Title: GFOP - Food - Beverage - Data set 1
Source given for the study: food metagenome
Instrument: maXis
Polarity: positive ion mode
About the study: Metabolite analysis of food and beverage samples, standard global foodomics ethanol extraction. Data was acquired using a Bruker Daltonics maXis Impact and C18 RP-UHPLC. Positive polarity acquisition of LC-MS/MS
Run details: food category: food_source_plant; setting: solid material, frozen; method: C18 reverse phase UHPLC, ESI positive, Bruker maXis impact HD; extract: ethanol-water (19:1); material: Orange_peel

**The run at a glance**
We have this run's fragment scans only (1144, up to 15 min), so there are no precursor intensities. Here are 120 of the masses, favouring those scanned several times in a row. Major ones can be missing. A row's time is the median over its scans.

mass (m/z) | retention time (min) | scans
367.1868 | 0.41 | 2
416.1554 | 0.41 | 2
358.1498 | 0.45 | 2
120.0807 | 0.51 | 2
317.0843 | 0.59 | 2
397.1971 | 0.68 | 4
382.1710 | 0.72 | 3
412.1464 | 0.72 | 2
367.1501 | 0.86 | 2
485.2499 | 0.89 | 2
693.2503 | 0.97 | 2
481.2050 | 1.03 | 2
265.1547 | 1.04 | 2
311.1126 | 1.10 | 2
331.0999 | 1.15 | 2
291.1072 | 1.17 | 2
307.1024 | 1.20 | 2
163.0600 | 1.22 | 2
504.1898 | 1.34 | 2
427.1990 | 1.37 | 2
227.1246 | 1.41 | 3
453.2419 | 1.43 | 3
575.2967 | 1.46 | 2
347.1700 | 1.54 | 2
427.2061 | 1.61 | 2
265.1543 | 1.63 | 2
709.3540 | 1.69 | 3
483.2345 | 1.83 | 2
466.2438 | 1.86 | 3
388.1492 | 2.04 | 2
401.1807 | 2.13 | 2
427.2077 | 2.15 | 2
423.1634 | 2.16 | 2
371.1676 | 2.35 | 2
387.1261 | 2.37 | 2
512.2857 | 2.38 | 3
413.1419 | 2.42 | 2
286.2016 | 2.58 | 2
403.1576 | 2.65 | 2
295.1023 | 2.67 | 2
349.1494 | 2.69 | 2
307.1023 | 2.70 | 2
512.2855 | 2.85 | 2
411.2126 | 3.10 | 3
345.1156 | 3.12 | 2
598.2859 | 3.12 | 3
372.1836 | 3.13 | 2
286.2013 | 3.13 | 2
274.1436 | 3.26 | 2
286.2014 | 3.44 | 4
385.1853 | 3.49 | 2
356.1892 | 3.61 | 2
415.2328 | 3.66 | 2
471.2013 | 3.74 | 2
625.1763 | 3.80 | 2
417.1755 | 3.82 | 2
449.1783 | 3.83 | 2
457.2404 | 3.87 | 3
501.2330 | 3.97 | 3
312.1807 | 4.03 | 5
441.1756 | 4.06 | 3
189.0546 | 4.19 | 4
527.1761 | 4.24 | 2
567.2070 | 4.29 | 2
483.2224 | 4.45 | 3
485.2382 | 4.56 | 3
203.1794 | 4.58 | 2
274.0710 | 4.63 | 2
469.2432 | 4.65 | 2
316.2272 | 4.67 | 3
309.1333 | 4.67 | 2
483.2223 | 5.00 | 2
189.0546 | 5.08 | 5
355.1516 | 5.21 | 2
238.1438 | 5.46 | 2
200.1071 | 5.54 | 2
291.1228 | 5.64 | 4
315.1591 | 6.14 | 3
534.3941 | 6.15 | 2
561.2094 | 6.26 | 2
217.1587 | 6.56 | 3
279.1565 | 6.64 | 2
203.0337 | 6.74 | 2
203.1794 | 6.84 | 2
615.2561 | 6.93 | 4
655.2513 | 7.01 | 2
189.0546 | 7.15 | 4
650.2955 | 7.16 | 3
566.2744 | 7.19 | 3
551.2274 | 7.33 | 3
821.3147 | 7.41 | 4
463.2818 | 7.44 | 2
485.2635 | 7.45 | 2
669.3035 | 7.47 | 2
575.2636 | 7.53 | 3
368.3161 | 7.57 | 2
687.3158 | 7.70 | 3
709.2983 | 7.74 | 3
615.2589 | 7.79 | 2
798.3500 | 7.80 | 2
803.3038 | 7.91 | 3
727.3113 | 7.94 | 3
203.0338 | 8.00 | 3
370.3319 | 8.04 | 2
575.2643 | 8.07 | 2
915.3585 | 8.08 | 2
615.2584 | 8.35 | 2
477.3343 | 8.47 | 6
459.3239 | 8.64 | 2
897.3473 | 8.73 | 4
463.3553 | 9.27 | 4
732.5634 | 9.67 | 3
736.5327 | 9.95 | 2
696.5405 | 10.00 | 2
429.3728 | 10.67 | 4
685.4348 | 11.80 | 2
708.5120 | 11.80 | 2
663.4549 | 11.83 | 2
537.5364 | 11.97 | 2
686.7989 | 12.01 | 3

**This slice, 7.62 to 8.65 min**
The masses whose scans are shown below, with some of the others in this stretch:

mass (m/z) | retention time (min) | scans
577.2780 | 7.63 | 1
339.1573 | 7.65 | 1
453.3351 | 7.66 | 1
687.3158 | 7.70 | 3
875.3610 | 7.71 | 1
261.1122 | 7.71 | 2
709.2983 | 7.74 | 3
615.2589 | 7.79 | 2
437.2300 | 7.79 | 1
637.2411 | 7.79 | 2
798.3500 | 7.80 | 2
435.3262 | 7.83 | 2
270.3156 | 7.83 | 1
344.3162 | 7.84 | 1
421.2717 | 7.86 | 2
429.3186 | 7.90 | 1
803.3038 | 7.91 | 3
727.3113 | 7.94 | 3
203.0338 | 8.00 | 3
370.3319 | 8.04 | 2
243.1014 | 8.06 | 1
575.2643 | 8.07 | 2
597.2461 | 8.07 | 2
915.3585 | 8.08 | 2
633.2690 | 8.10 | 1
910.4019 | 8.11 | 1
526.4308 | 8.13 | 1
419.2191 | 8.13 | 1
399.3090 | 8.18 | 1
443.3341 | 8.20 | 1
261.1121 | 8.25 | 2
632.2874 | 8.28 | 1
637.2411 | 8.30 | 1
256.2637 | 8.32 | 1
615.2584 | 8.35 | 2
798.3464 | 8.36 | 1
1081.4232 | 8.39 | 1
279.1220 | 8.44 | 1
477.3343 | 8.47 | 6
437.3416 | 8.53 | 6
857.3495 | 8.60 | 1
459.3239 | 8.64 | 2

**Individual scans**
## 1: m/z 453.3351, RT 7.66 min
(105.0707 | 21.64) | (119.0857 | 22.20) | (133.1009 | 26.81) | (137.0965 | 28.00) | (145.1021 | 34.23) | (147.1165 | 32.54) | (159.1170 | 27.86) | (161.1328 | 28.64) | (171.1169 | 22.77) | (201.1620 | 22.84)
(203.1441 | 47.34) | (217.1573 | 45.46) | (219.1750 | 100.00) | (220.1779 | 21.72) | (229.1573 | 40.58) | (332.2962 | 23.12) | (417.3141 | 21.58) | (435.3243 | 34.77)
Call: Ion formula probably C30H45O3+.
Fragment ions:
- m/z 435.3243 C30H43O2+ loss of H2O
- m/z 417.3141 C30H41O+ loss of 2 H2O
- m/z 219.1750 C15H23O+
- m/z 171.1169 C13H15+
- m/z 161.1328 C12H17+
- m/z 159.1170 C12H15+
- m/z 147.1165 C11H15+
- m/z 145.1021 C11H13+
- m/z 137.0965 C9H13O+
- m/z 133.1009 C10H13+
- m/z 119.0857 C9H11+
- m/z 105.0707 C8H9+

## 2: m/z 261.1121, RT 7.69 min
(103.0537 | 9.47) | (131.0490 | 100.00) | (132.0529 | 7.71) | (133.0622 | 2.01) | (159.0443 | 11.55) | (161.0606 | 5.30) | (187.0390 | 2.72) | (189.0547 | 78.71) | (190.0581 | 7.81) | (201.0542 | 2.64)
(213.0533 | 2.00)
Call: Ion formula C15H17O4+; adduct and structure open.
Fragment ions:
- m/z 189.0547 C11H9O3+ loss of C4H8O
- m/z 159.0443 C10H7O2+
- m/z 131.0490 C9H7O+
- m/z 103.0537 C8H7+

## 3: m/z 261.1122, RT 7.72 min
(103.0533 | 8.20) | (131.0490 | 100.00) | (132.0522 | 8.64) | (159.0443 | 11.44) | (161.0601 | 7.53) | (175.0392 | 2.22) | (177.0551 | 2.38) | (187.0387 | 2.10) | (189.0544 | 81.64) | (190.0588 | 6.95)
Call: Ion formula C15H17O4+; adduct and structure open. Class: Coumarins and derivatives.
Fragment ions:
- m/z 189.0544 C11H9O3+ loss of C4H8O
- m/z 161.0601 C10H9O2+
- m/z 159.0443 C10H7O2+
- m/z 131.0490 C9H7O+
- m/z 103.0533 C8H7+

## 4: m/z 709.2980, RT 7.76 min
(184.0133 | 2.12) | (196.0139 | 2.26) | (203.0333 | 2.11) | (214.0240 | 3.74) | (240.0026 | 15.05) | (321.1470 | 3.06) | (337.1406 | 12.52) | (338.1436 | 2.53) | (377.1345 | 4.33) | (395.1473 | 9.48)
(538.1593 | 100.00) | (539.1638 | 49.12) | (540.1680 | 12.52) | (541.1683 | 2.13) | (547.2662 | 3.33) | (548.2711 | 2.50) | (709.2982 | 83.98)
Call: Ion C40H46NaO10+, likely [M+Na]+ of C40H46O10; structure open.
Fragment ions:
- m/z 709.2982 precursor
- m/z 538.1593 C30H27NaO8+•
- m/z 395.1473 C21H24NaO6+
- m/z 337.1406 C19H22NaO4+
Structure candidates for C40H46O10 [M+Na]+, most likely first:
- 0.11 CC(=CCOc1c2c(cc3occc13)OC1(C=C2)OC(CCC(C)=CCOc2ccc3ccc(=O)oc3c2)C(C)(C)O1)CCC(O)C(C)(C)O (in silico)
- 0.89 none of these

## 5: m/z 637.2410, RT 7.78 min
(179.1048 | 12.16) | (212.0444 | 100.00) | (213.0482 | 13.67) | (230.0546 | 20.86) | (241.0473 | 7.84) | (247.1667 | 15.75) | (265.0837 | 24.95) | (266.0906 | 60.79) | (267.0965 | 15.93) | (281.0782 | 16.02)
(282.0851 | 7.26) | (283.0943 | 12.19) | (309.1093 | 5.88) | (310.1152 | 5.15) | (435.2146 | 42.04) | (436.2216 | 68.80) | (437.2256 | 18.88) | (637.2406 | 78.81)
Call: Ion formula probably C36H38NaO9+.
Fragment ions:
- m/z 637.2406 precursor
- m/z 435.2146 C25H32NaO5+
- m/z 309.1093 C17H18NaO4+
- m/z 283.0943 C15H16NaO4+
- m/z 281.0782 C15H14NaO4+
- m/z 266.0906 C15H15NaO3+•
- m/z 265.0837 C15H14NaO3+
- m/z 247.1667 C14H24NaO2+
- m/z 241.0473 C12H10NaO4+
- m/z 230.0546 C11H11NaO4+•
- m/z 212.0444 C11H9NaO3+•
- m/z 179.1048 C9H16NaO2+

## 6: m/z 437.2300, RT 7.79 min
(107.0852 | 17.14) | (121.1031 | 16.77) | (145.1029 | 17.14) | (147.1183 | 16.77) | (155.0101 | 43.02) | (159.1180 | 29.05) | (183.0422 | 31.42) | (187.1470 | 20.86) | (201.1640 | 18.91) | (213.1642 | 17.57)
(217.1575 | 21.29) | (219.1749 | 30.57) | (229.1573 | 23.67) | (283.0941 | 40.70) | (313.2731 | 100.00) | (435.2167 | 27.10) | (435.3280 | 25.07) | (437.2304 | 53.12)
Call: Ion formula probably C25H34NaO5+. This ion alone may not settle the call.

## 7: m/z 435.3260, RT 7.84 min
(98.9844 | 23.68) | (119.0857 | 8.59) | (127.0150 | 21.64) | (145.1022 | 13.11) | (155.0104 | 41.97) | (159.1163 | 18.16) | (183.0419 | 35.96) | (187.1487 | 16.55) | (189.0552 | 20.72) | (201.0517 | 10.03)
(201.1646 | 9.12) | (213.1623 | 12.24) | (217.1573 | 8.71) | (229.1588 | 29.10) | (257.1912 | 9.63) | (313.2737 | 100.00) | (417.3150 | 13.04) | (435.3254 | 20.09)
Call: Precursor loses H2O to 417.3150. Small ions: 159.1163 C12H15+, 119.0857 C9H11+. No confident formula. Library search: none.

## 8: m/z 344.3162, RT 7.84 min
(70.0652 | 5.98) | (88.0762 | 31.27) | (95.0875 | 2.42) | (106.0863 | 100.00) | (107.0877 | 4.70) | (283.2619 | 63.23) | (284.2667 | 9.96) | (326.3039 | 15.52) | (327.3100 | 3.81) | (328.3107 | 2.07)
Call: [M+H]+ of C20H41NO3; probably N,N-bis(2-hydroxyethyl)hexadecanamide, CCCCCCCCCCCCCCCC(=O)N(CCO)CCO or a near isomer. Class: Fatty Acyls.
Fragment ions:
- m/z 106.0863 C4H12NO2+
- m/z 88.0762 C4H10NO+
- m/z 70.0652 C4H8N+

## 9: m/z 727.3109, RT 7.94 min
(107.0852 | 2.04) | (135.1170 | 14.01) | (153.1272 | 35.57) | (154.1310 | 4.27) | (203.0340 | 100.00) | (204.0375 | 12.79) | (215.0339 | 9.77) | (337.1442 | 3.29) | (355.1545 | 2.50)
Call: Ion formula C42H47O11+; adduct and structure open. Class: Coumarins and derivatives.
Fragment ions:
- m/z 215.0339 C12H7O4+
- m/z 203.0340 C11H7O4+
- m/z 153.1272 C10H17O+
- m/z 135.1170 C10H15+

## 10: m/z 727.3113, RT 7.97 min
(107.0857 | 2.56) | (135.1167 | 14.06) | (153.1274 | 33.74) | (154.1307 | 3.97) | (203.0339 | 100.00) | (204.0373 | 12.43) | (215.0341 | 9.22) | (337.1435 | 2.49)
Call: Ion formula C42H47O11+; adduct and structure open. Class: Coumarins and derivatives.
Fragment ions:
- m/z 215.0341 C12H7O4+
- m/z 203.0339 C11H7O4+
- m/z 153.1274 C10H17O+
- m/z 135.1167 C10H15+

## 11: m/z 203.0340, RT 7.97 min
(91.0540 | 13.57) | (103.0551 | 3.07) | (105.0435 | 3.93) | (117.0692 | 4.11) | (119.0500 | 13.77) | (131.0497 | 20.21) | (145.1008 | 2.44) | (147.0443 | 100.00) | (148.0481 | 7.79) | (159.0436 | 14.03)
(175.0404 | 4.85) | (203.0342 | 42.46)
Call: Ion formula C11H7O4+; adduct and structure open. Class: Coumarins and derivatives.
Fragment ions:
- m/z 203.0342 precursor
- m/z 159.0436 C10H7O2+ loss of CO2
- m/z 147.0443 C9H7O2+ loss of C2O2
- m/z 131.0497 C9H7O+ loss of C2O3
- m/z 119.0500 C8H7O+ loss of C3O3

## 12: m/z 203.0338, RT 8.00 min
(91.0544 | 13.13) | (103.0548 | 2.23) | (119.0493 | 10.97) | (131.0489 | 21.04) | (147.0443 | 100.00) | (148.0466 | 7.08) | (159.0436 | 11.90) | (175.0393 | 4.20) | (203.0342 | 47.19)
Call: Ion formula C11H7O4+; adduct and structure open.
Fragment ions:
- m/z 203.0342 precursor
- m/z 175.0393 C10H7O3+ loss of CO
- m/z 159.0436 C10H7O2+ loss of CO2
- m/z 147.0443 C9H7O2+ loss of C2O2
- m/z 131.0489 C9H7O+ loss of C2O3
- m/z 119.0493 C8H7O+ loss of C3O3

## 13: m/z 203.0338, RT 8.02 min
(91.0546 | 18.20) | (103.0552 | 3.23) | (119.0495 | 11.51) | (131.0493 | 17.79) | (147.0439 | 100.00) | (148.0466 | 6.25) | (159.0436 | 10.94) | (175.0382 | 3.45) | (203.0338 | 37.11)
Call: Ion formula C11H7O4+; adduct and structure open. Class: Coumarins and derivatives.
Fragment ions:
- m/z 203.0338 precursor
- m/z 159.0436 C10H7O2+ loss of CO2
- m/z 147.0439 C9H7O2+ loss of C2O2
- m/z 131.0493 C9H7O+ loss of C2O3
- m/z 119.0495 C8H7O+ loss of C3O3

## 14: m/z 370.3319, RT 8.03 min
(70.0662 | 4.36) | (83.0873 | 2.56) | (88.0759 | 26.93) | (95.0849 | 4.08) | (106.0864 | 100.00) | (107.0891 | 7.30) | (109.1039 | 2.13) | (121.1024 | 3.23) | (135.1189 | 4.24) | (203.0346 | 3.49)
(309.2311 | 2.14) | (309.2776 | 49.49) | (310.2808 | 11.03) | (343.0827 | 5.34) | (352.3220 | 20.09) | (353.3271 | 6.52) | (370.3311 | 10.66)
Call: Likely the lipid FA 18:1 amide of diethanolamine (C22H43NO3, [M+H]+).
Fragment ions:
- m/z 370.3311 precursor
- m/z 352.3220 C22H42NO2+ loss of H2O
- m/z 106.0864 C4H12NO2+
- m/z 95.0849 C7H11+
- m/z 88.0759 C4H10NO+

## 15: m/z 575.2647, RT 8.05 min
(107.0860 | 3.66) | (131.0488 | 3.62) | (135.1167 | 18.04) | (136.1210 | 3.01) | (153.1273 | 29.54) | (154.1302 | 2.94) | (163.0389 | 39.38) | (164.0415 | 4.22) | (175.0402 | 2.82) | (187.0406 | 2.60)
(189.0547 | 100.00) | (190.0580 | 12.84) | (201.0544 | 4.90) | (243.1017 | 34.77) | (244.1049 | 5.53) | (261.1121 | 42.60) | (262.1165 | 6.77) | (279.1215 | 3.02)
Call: Ion formula C34H39O8+; adduct and structure open. This ion alone may not settle the call.
Fragment ions:
- m/z 261.1121 C15H17O4+
- m/z 243.1017 C15H15O3+
- m/z 201.0544 C12H9O3+
- m/z 189.0547 C11H9O3+
- m/z 163.0389 C9H7O3+
- m/z 153.1273 C10H17O+
- m/z 135.1167 C10H15+

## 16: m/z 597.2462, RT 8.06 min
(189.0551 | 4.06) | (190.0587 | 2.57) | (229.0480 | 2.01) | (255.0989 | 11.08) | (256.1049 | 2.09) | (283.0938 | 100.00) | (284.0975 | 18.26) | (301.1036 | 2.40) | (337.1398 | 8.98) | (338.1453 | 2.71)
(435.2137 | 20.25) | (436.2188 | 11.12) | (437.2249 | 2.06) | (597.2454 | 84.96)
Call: Ion C34H38NaO8+, likely [M+Na]+ of C34H38O8; structure open. Class: Coumarins and derivatives.
Fragment ions:
- m/z 597.2454 precursor
- m/z 435.2137 C25H32NaO5+
- m/z 337.1398 C19H22NaO4+
- m/z 283.0938 C15H16NaO4+
- m/z 255.0989 C14H16NaO3+
- m/z 189.0551 C11H9O3+

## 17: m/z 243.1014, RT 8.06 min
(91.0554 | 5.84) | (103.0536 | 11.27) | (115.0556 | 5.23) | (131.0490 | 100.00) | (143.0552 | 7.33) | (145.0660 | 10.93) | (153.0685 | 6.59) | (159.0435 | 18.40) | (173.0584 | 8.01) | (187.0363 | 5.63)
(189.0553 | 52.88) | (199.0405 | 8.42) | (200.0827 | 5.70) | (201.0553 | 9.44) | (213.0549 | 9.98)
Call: Ion formula C15H15O3+; adduct and structure open. Class: Coumarins and derivatives.
Fragment ions:
- m/z 213.0549 C13H9O3+ loss of C2H6
- m/z 201.0553 C12H9O3+ loss of C3H6
- m/z 189.0553 C11H9O3+ loss of C4H6
- m/z 159.0435 C10H7O2+ loss of C5H8O
- m/z 131.0490 C9H7O+
- m/z 103.0536 C8H7+

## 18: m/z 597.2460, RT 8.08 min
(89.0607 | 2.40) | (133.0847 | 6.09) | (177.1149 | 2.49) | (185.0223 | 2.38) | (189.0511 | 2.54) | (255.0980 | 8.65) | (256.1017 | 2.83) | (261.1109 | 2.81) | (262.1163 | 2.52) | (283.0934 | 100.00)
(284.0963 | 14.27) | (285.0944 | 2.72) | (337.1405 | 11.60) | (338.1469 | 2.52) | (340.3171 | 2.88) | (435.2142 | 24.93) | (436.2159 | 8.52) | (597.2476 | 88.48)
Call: Ion C34H38NaO8+, likely [M+Na]+ of C34H38O8; structure open.
Fragment ions:
- m/z 597.2476 precursor
- m/z 435.2142 C25H32NaO5+
- m/z 337.1405 C19H22NaO4+
- m/z 283.0934 C15H16NaO4+

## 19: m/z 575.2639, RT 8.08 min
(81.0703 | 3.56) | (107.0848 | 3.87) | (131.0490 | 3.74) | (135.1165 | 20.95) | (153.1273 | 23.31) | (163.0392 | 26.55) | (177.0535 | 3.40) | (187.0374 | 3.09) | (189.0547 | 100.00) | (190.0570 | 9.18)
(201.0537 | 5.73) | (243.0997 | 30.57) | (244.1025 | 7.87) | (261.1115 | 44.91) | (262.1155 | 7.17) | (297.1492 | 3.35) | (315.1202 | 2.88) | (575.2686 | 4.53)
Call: Elutes with scan 16, and together they fit one molecule, C34H38O8, as [M+Na]+ there and [M+H]+ here. The ion is then C34H39O8+.
Fragment ions:
- m/z 575.2686 precursor
- m/z 261.1115 C15H17O4+
- m/z 201.0537 C12H9O3+
- m/z 189.0547 C11H9O3+
- m/z 163.0392 C9H7O3+
- m/z 153.1273 C10H17O+
- m/z 135.1165 C10H15+

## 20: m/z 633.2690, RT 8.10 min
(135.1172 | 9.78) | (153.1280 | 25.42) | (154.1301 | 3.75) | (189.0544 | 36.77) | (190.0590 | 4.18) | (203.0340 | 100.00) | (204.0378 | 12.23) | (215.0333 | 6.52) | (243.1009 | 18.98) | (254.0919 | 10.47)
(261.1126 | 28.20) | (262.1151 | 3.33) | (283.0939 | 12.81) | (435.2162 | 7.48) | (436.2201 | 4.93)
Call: Ion formula probably C36H41O10+.
Fragment ions:
- m/z 435.2162 C27H31O5+
- m/z 261.1126 C15H17O4+
- m/z 243.1009 C15H15O3+
- m/z 215.0333 C12H7O4+
- m/z 203.0340 C11H7O4+
- m/z 189.0544 C11H9O3+
- m/z 153.1280 C10H17O+
- m/z 135.1172 C10H15+
Structure candidates for C36H40O10 [M+H]+, most likely first:
- 0.13 COc1ccc2ccc(=O)oc2c1CC(O)C(C)(C)OC(CCC(C)=CCOc1c2ccoc2cc2oc(=O)ccc12)C(C)(C)O (in silico)
- 0.87 none of these

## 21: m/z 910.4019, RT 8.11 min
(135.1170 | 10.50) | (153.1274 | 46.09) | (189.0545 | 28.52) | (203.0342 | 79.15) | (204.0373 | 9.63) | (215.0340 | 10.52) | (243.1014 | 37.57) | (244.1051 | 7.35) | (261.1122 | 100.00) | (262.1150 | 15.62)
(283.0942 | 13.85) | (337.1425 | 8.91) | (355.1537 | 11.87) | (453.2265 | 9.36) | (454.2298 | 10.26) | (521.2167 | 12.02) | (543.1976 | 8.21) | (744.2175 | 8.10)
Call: Small ions: 153.1274 C10H17O+, 135.1170 C10H15+. No confident formula. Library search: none.

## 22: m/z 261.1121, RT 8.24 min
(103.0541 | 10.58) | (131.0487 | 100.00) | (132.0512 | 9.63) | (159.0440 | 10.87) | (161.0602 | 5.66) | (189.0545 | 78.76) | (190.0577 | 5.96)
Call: Ion formula C15H17O4+; adduct and structure open. Class: Coumarins and derivatives.
Fragment ions:
- m/z 189.0545 C11H9O3+ loss of C4H8O
- m/z 161.0602 C10H9O2+
- m/z 159.0440 C10H7O2+
- m/z 131.0487 C9H7O+
- m/z 103.0541 C8H7+

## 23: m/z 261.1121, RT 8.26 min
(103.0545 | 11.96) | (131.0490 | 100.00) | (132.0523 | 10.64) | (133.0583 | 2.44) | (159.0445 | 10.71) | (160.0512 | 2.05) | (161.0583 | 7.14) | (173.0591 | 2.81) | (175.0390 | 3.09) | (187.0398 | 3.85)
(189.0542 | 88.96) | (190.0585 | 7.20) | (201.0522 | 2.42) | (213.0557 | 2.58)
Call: Ion formula C15H17O4+; adduct and structure open.
Fragment ions:
- m/z 189.0542 C11H9O3+ loss of C4H8O
- m/z 159.0445 C10H7O2+
- m/z 131.0490 C9H7O+
- m/z 103.0545 C8H7+

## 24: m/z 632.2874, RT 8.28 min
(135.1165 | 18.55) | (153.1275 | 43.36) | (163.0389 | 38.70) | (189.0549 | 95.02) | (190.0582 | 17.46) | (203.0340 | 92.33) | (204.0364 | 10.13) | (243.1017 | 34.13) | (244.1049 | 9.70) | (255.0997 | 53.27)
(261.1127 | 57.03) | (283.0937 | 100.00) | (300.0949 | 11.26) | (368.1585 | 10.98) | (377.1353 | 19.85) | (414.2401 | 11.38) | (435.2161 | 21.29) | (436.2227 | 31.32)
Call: Ion formula probably C36H42NO9+. This ion alone may not settle the call.
Fragment ions:
- m/z 435.2161 C27H31O5+
- m/z 414.2401 C25H34O5+•
- m/z 261.1127 C15H17O4+
- m/z 243.1017 C15H15O3+
- m/z 203.0340 C11H7O4+
- m/z 189.0549 C11H9O3+
- m/z 163.0389 C9H7O3+
- m/z 153.1275 C10H17O+
- m/z 135.1165 C10H15+

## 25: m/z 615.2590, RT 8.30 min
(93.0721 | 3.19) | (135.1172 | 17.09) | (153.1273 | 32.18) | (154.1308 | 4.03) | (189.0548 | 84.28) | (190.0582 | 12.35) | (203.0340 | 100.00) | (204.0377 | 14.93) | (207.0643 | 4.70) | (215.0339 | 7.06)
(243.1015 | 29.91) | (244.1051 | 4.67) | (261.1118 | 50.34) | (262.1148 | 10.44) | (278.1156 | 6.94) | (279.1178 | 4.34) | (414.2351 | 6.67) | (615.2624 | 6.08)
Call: Ion formula probably C36H39O9+. This ion alone may not settle the call.
Fragment ions:
- m/z 615.2624 precursor
- m/z 261.1118 C15H17O4+
- m/z 243.1015 C15H15O3+
- m/z 215.0339 C12H7O4+
- m/z 207.0643 C11H11O4+
- m/z 203.0340 C11H7O4+
- m/z 189.0548 C11H9O3+
- m/z 153.1273 C10H17O+
- m/z 135.1172 C10H15+

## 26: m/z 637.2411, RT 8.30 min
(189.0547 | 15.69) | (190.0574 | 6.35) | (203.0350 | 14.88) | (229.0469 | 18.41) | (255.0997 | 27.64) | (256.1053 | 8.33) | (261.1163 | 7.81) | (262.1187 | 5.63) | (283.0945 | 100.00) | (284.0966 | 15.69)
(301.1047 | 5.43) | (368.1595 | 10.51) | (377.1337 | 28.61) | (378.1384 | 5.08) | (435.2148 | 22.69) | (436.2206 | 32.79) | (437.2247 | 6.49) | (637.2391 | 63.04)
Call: Ion formula probably C36H38NaO9+.
Fragment ions:
- m/z 637.2391 precursor
- m/z 435.2148 C25H32NaO5+
- m/z 368.1595 C20H25NaO5+•
- m/z 301.1047 C15H18NaO5+
- m/z 283.0945 C15H16NaO4+
- m/z 255.0997 C14H16NaO3+
- m/z 229.0469 C11H10NaO4+
- m/z 189.0547 C11H9O3+

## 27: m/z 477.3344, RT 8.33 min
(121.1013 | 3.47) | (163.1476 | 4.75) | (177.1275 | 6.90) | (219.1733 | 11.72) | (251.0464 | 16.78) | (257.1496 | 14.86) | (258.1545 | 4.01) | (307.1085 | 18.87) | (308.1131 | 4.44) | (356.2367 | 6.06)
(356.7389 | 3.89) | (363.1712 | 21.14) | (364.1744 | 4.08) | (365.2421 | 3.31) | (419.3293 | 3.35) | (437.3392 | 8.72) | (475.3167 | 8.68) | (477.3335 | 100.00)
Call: Ion formula probably C30H46NaO3+. A better scan would help confirm this.

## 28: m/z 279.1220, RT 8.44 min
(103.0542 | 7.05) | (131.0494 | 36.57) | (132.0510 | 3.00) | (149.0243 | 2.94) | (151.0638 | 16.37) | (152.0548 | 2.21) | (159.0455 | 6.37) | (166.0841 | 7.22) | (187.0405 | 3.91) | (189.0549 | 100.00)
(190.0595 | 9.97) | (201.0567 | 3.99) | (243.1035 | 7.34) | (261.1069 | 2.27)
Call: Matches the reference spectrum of Meranzin. Formula C15H18O5, ion [M+H]+, structure COc1ccc2ccc(=O)oc2c1CC(O)C(C)(C)O. (Phenylpropanoids and polyketides / Coumarins and derivatives).
Fragment ions:
- m/z 189.0549 C11H9O3+ (*Cc1c(OC)ccc2ccc(=O)oc12)
- m/z 131.0494 C9H7O+

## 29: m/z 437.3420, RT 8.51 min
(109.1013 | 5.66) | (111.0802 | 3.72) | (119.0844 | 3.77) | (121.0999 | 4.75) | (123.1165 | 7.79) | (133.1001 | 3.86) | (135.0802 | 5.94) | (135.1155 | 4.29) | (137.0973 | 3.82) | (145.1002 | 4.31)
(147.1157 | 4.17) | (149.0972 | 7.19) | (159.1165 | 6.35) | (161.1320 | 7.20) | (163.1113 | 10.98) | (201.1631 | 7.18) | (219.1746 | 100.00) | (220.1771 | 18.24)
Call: Ion formula C30H45O2+; adduct and structure open. Class: Prenol lipids.
Fragment ions:
- m/z 219.1746 C15H23O+
- m/z 201.1631 C15H21+
- m/z 163.1113 C11H15O+
- m/z 161.1320 C12H17+
- m/z 159.1165 C12H15+
- m/z 145.1002 C11H13+
- m/z 135.0802 C9H11O+
- m/z 123.1165 C9H15+
- m/z 109.1013 C8H13+

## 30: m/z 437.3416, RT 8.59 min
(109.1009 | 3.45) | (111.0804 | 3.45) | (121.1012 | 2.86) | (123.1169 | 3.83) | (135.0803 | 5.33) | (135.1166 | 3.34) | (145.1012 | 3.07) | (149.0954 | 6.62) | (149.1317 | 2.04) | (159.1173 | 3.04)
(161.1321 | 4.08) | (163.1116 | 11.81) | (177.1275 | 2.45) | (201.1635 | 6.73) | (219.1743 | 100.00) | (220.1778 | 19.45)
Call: Ion formula C30H45O2+; adduct and structure open. Class: Prenol lipids.
Fragment ions:
- m/z 219.1743 C15H23O+
- m/z 201.1635 C15H21+
- m/z 163.1116 C11H15O+
- m/z 161.1321 C12H17+
- m/z 149.0954 C10H13O+
- m/z 135.0803 C9H11O+

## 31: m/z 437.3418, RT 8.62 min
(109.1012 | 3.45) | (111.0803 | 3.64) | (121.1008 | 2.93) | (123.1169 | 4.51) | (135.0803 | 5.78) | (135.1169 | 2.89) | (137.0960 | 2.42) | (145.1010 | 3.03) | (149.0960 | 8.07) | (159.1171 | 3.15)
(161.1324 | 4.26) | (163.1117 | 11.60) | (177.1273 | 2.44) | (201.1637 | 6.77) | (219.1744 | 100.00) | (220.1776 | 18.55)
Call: Ion formula C30H45O2+; adduct and structure open. Class: Prenol lipids.
Fragment ions:
- m/z 219.1744 C15H23O+
- m/z 201.1637 C15H21+
- m/z 163.1117 C11H15O+
- m/z 161.1324 C12H17+
- m/z 149.0960 C10H13O+
- m/z 135.0803 C9H11O+
- m/z 123.1169 C9H15+

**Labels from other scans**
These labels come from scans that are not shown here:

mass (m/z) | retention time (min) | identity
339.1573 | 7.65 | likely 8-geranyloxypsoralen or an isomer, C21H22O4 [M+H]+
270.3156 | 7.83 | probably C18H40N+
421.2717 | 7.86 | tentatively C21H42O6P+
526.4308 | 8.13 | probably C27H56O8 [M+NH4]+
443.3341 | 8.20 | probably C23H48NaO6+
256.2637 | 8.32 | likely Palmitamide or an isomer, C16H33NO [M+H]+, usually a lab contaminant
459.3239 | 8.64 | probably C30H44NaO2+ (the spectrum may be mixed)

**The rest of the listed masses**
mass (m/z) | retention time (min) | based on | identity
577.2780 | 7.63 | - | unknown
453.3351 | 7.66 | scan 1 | tentatively C30H45O3+
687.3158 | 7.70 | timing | probably [M+H]+ of the molecule that gives 709.2983 (C40H46O10)
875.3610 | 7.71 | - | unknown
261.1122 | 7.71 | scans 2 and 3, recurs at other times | C15H17O4+ (perhaps background, or a peak's tail)
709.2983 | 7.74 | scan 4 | probably C40H46O10 [M+Na]+
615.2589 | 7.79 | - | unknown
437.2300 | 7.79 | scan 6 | tentatively C25H34NaO5+
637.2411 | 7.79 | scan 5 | tentatively C36H38NaO9+
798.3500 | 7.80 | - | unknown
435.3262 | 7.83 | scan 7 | unknown
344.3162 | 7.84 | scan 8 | likely N,N-bis(2-hydroxyethyl)hexadecanamide or an isomer, C20H41NO3 [M+H]+, usually a lab contaminant
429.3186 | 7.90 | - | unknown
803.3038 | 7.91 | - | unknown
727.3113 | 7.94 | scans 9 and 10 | C42H47O11+
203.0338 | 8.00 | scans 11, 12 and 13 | C11H7O4+
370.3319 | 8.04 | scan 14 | likely FA 18:1 amide of diethanolamine, C22H43NO3 [M+H]+, usually a lab contaminant
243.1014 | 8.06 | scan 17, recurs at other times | C15H15O3+ (perhaps background, or a peak's tail)
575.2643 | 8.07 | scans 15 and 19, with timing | probably [M+H]+ of the molecule that gives 597.2461 (C34H38O8)
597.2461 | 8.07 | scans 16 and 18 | probably C34H38O8 [M+Na]+
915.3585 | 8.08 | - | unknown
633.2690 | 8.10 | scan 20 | tentatively C36H41O10+
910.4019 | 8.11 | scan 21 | unknown
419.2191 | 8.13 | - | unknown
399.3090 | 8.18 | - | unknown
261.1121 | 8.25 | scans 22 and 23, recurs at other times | C15H17O4+ (perhaps background, or a peak's tail)
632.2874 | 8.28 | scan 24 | tentatively C36H42NO9+
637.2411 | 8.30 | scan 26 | tentatively C36H38NaO9+
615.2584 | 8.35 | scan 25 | tentatively C36H39O9+
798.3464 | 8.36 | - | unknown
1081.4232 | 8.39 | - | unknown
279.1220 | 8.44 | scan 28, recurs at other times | putatively Meranzin, C15H18O5 [M+H]+ (perhaps background, or a peak's tail)
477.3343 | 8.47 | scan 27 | tentatively C30H46NaO3+
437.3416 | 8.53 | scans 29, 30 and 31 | C30H45O2+
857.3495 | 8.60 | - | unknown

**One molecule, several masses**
- At 7.74 min, 2 masses probably come from one molecule, C40H46O10: 709.2983 [M+Na]+ and 687.3158 [M+H]+.
- At 8.07 min, 2 masses probably come from one molecule, C34H38O8: 597.2461 [M+Na]+ and 575.2643 [M+H]+.